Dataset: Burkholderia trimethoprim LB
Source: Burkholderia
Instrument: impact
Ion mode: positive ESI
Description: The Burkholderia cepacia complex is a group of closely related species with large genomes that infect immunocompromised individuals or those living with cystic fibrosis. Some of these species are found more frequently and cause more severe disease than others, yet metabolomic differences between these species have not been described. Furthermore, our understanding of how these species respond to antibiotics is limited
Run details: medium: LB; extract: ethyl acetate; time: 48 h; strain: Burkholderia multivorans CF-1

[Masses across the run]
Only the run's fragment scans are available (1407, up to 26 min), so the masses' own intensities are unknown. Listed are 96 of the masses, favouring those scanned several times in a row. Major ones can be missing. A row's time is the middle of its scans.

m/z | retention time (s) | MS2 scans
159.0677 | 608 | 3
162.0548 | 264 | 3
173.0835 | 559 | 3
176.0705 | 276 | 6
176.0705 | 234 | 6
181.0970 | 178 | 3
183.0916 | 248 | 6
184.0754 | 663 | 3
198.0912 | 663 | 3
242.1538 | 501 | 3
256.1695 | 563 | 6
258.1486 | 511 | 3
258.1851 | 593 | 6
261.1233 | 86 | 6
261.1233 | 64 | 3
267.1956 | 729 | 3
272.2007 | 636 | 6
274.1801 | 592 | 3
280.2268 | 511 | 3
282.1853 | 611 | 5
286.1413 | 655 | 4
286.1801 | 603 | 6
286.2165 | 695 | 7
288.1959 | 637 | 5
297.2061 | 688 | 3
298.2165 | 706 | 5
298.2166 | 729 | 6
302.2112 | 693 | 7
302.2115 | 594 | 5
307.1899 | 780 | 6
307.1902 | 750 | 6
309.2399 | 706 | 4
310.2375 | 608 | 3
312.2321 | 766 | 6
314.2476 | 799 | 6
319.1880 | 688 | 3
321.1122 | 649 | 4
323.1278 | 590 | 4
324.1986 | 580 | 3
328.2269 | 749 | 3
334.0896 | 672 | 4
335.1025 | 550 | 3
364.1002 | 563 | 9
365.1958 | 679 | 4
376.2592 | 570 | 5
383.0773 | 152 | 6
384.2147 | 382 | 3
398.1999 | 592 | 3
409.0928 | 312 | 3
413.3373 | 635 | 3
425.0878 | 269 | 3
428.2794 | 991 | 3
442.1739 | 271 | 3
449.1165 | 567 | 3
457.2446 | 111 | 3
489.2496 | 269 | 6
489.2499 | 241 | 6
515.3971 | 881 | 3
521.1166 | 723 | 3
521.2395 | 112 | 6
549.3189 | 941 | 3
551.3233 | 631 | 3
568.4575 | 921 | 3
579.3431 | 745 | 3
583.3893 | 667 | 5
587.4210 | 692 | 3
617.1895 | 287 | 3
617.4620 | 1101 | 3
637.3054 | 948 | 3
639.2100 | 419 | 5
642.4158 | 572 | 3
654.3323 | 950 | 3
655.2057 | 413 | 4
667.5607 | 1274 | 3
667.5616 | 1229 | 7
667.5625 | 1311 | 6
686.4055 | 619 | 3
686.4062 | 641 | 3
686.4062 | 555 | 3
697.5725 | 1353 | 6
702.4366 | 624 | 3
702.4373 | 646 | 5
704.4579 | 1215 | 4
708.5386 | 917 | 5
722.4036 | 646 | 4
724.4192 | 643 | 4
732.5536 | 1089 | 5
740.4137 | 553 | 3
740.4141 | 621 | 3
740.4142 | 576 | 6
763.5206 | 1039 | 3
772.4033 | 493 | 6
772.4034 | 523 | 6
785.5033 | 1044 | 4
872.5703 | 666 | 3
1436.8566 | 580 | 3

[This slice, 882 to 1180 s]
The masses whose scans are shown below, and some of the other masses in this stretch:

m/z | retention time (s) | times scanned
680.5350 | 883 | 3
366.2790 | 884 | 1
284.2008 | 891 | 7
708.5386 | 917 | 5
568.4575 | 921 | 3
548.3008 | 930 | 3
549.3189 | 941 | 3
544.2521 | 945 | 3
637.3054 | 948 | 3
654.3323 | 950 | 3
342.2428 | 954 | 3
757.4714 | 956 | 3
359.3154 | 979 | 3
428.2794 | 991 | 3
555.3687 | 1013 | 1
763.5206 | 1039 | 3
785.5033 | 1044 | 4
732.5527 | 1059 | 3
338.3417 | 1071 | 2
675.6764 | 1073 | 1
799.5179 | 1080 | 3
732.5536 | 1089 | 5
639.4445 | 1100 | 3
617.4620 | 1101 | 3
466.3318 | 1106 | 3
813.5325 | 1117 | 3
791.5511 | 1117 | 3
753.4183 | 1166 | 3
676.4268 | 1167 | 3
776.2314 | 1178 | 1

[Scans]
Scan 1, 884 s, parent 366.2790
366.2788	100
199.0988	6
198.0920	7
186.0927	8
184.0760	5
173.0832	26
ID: Likely formula C25H35NO ([M+H]+, ion C25H36NO+). Confidence 0.82. Class: Quinolines and derivatives.
Candidates for C25H35NO [M+H]+, with the chance of each:
- 1-methyl-2-[(6Z,9Z)-pentadeca-6,9-dienyl]quinolin-4-one, CCCCCC=CCC=CCCCCCc1cc(=O)c2ccccc2n1C: 0.35
- 1-methyl-2-[(1E,3E)-pentadeca-1,3-dienyl]quinolin-4-one, CCCCCCCCCCCC=CC=Cc1cc(=O)c2ccccc2n1C: 0.07
- 1-methyl-2-[(7E,11E)-pentadeca-7,11-dienyl]quinolin-4-one, CCCC=CCCC=CCCCCCCc1cc(=O)c2ccccc2n1C: 0.04
- none of these: 0.54

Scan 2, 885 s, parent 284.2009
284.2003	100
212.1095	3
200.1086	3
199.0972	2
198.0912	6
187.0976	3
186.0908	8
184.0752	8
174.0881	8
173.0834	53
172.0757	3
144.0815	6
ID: [M+H]+ of C19H25NO; best candidate, uncertain: 3-methyl-2-[(E)-non-2-enyl]-1H-quinolin-4-one, CCCCCCC=CCc1[nH]c2ccccc2c(=O)c1C. Confidence 0.62. Class: Quinolines and derivatives.
Candidates for C19H25NO [M+H]+, with the chance of each:
- 3-methyl-2-[(E)-non-2-enyl]-1H-quinolin-4-one, CCCCCCC=CCc1[nH]c2ccccc2c(=O)c1C: 0.62
- 2-methyl-3-[(Z)-non-2-enyl]-1H-quinolin-4-one, CCCCCCC=CCc1c(C)[nH]c2ccccc2c1=O: 0.06
- none of these: 0.32

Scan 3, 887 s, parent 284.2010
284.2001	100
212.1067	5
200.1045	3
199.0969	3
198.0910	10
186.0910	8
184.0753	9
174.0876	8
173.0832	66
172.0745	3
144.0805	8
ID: [M+H]+ of C19H25NO; best candidate, uncertain: 3-methyl-2-[(E)-non-2-enyl]-1H-quinolin-4-one, CCCCCCC=CCc1[nH]c2ccccc2c(=O)c1C. Confidence 0.62. Class: Quinolines and derivatives.
Candidates for C19H25NO [M+H]+, with the chance of each:
- 3-methyl-2-[(E)-non-2-enyl]-1H-quinolin-4-one, CCCCCCC=CCc1[nH]c2ccccc2c(=O)c1C: 0.62
- 2-methyl-3-[(Z)-non-2-enyl]-1H-quinolin-4-one, CCCCCCC=CCc1c(C)[nH]c2ccccc2c1=O: 0.06
- none of these: 0.32

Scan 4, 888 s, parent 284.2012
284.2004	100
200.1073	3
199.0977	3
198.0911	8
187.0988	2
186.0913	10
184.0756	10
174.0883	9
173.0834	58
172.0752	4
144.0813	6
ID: [M+H]+ of C19H25NO; best candidate, uncertain: 3-methyl-2-[(E)-non-2-enyl]-1H-quinolin-4-one, CCCCCCC=CCc1[nH]c2ccccc2c(=O)c1C. Confidence 0.62. Class: Quinolines and derivatives.
Candidates for C19H25NO [M+H]+, with the chance of each:
- 3-methyl-2-[(E)-non-2-enyl]-1H-quinolin-4-one, CCCCCCC=CCc1[nH]c2ccccc2c(=O)c1C: 0.62
- 2-methyl-3-[(Z)-non-2-enyl]-1H-quinolin-4-one, CCCCCCC=CCc1c(C)[nH]c2ccccc2c1=O: 0.06
- none of these: 0.32

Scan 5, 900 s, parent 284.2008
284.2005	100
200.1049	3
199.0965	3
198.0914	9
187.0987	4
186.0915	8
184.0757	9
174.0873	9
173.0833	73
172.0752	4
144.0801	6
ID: [M+H]+ of C19H25NO; best candidate, uncertain: 3-methyl-2-[(E)-non-2-enyl]-1H-quinolin-4-one, CCCCCCC=CCc1[nH]c2ccccc2c(=O)c1C. Confidence 0.62. Class: Quinolines and derivatives.
Candidates for C19H25NO [M+H]+, with the chance of each:
- 3-methyl-2-[(E)-non-2-enyl]-1H-quinolin-4-one, CCCCCCC=CCc1[nH]c2ccccc2c(=O)c1C: 0.62
- 2-methyl-3-[(Z)-non-2-enyl]-1H-quinolin-4-one, CCCCCCC=CCc1c(C)[nH]c2ccccc2c1=O: 0.06
- none of these: 0.32

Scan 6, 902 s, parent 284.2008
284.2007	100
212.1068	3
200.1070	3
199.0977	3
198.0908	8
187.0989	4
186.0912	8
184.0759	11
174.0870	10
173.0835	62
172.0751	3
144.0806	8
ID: [M+H]+ of C19H25NO; best candidate, uncertain: 3-methyl-2-[(E)-non-2-enyl]-1H-quinolin-4-one, CCCCCCC=CCc1[nH]c2ccccc2c(=O)c1C. Confidence 0.62. Class: Quinolines and derivatives.
Candidates for C19H25NO [M+H]+, with the chance of each:
- 3-methyl-2-[(E)-non-2-enyl]-1H-quinolin-4-one, CCCCCCC=CCc1[nH]c2ccccc2c(=O)c1C: 0.62
- 2-methyl-3-[(Z)-non-2-enyl]-1H-quinolin-4-one, CCCCCCC=CCc1c(C)[nH]c2ccccc2c1=O: 0.06
- none of these: 0.32

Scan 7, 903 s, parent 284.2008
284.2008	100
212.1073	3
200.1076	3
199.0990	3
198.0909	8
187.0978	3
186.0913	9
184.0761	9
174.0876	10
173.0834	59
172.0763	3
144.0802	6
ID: [M+H]+ of C19H25NO; best candidate, uncertain: 3-methyl-2-[(E)-non-2-enyl]-1H-quinolin-4-one, CCCCCCC=CCc1[nH]c2ccccc2c(=O)c1C. Confidence 0.62. Class: Quinolines and derivatives.
Candidates for C19H25NO [M+H]+, with the chance of each:
- 3-methyl-2-[(E)-non-2-enyl]-1H-quinolin-4-one, CCCCCCC=CCc1[nH]c2ccccc2c(=O)c1C: 0.62
- 2-methyl-3-[(Z)-non-2-enyl]-1H-quinolin-4-one, CCCCCCC=CCc1c(C)[nH]c2ccccc2c1=O: 0.06
- none of these: 0.32

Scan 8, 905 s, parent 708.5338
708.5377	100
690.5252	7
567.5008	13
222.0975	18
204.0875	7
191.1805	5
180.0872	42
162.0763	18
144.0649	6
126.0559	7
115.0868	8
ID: Fragments with one fitting formula: 162.0763 C6H12NO4+, 115.0868 C5H11N2O+. No confident formula. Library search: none.

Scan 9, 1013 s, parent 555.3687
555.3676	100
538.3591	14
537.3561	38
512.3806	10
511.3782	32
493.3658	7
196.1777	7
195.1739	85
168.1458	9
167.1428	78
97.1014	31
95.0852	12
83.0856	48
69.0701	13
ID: Losses from the precursor: CO2 to 511.3782. Fragments with one fitting formula: 167.1428 C11H19O+, 97.1014 C7H13+, 95.0852 C7H11+, 83.0856 C6H11+, 69.0701 C5H9+. Ranked ion formulas (unconfirmed): C34H51O6+, score 0.85. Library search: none.

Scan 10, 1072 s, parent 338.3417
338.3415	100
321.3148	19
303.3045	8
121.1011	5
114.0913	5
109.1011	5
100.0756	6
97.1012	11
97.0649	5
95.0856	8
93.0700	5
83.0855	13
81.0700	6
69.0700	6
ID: Lipid FA 22:1 amide (C22H43NO, [M+H]+), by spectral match.

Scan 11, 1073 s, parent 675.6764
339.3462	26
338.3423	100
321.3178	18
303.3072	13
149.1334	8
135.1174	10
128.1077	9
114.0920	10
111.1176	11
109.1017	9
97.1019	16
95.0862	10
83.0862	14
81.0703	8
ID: Comes out with scan 10, and together they fit one molecule, C22H43NO, as [M+H]+ there and [2M+H]+ here. A weak lead: FA 22:1 amide, C22H43NO, [2M+H]+. This ion alone may not settle the call. Confidence 0.75.

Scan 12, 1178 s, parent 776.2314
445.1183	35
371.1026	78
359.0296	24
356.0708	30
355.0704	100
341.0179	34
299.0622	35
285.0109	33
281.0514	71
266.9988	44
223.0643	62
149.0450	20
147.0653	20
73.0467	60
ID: Fragments with one fitting formula: 147.0653 C6H11O4+. No confident formula. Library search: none.

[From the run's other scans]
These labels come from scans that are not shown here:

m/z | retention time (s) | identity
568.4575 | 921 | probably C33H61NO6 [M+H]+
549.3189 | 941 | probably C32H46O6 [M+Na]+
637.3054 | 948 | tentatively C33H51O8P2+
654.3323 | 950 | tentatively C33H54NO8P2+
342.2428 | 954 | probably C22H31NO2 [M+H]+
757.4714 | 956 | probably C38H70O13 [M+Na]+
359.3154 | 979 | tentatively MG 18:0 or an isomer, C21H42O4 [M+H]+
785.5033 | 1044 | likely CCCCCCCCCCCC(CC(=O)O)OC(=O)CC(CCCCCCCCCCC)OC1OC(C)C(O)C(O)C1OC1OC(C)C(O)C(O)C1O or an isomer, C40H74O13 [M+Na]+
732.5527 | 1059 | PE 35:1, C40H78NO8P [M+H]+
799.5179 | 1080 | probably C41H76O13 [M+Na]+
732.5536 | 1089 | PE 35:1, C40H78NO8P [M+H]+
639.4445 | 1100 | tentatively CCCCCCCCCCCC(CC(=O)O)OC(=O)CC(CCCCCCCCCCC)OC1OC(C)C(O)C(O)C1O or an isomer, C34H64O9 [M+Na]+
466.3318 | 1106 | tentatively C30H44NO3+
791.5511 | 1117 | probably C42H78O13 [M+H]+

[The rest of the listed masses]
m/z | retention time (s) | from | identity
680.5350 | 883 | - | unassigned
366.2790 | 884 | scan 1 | probably C25H35NO [M+H]+
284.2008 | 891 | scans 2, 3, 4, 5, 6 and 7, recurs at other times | tentatively 3-methyl-2-[(E)-non-2-enyl]-1H-quinolin-4-one, C19H25NO [M+H]+ (perhaps background, or a peak's tail)
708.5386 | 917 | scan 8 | unassigned
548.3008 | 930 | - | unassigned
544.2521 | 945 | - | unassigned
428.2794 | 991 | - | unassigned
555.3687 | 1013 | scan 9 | unassigned
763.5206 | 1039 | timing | probably [M+H]+ of the molecule that gives 785.5033 (C40H74O13)
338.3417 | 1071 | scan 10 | putatively FA 22:1 amide, C22H43NO [M+H]+, usually a lab contaminant
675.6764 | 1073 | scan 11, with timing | probably [2M+H]+ of the molecule that gives 338.3417 (putatively FA 22:1 amide), usually a lab contaminant
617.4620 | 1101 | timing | probably [M+H]+ of the molecule that gives 639.4445 (C34H64O9)
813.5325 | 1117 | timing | probably [M+Na]+ of the molecule that gives 791.5511 (C42H78O13)
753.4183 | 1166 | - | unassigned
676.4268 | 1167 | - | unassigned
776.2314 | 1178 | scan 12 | unassigned

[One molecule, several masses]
- At 1044 s, 2 masses probably come from one molecule, likely CCCCCCCCCCCC(CC(=O)O)OC(=O)CC(CCCCCCCCCCC)OC1OC(C)C(O)C(O)C1OC1OC(C)C(O)C(O)C1O or an isomer (C40H74O13): 785.5033 [M+Na]+ and 763.5206 [M+H]+.
- At 1071 s, 2 masses probably come from one molecule, putatively FA 22:1 amide (C22H43NO), usually a lab contaminant: 338.3417 [M+H]+ and 675.6764 [2M+H]+.
- At 1100 s, 2 masses probably come from one molecule, tentatively CCCCCCCCCCCC(CC(=O)O)OC(=O)CC(CCCCCCCCCCC)OC1OC(C)C(O)C(O)C1O or an isomer (C34H64O9): 639.4445 [M+Na]+ and 617.4620 [M+H]+.
- At 1117 s, 2 masses probably come from one molecule, C42H78O13: 791.5511 [M+H]+ and 813.5325 [M+Na]+.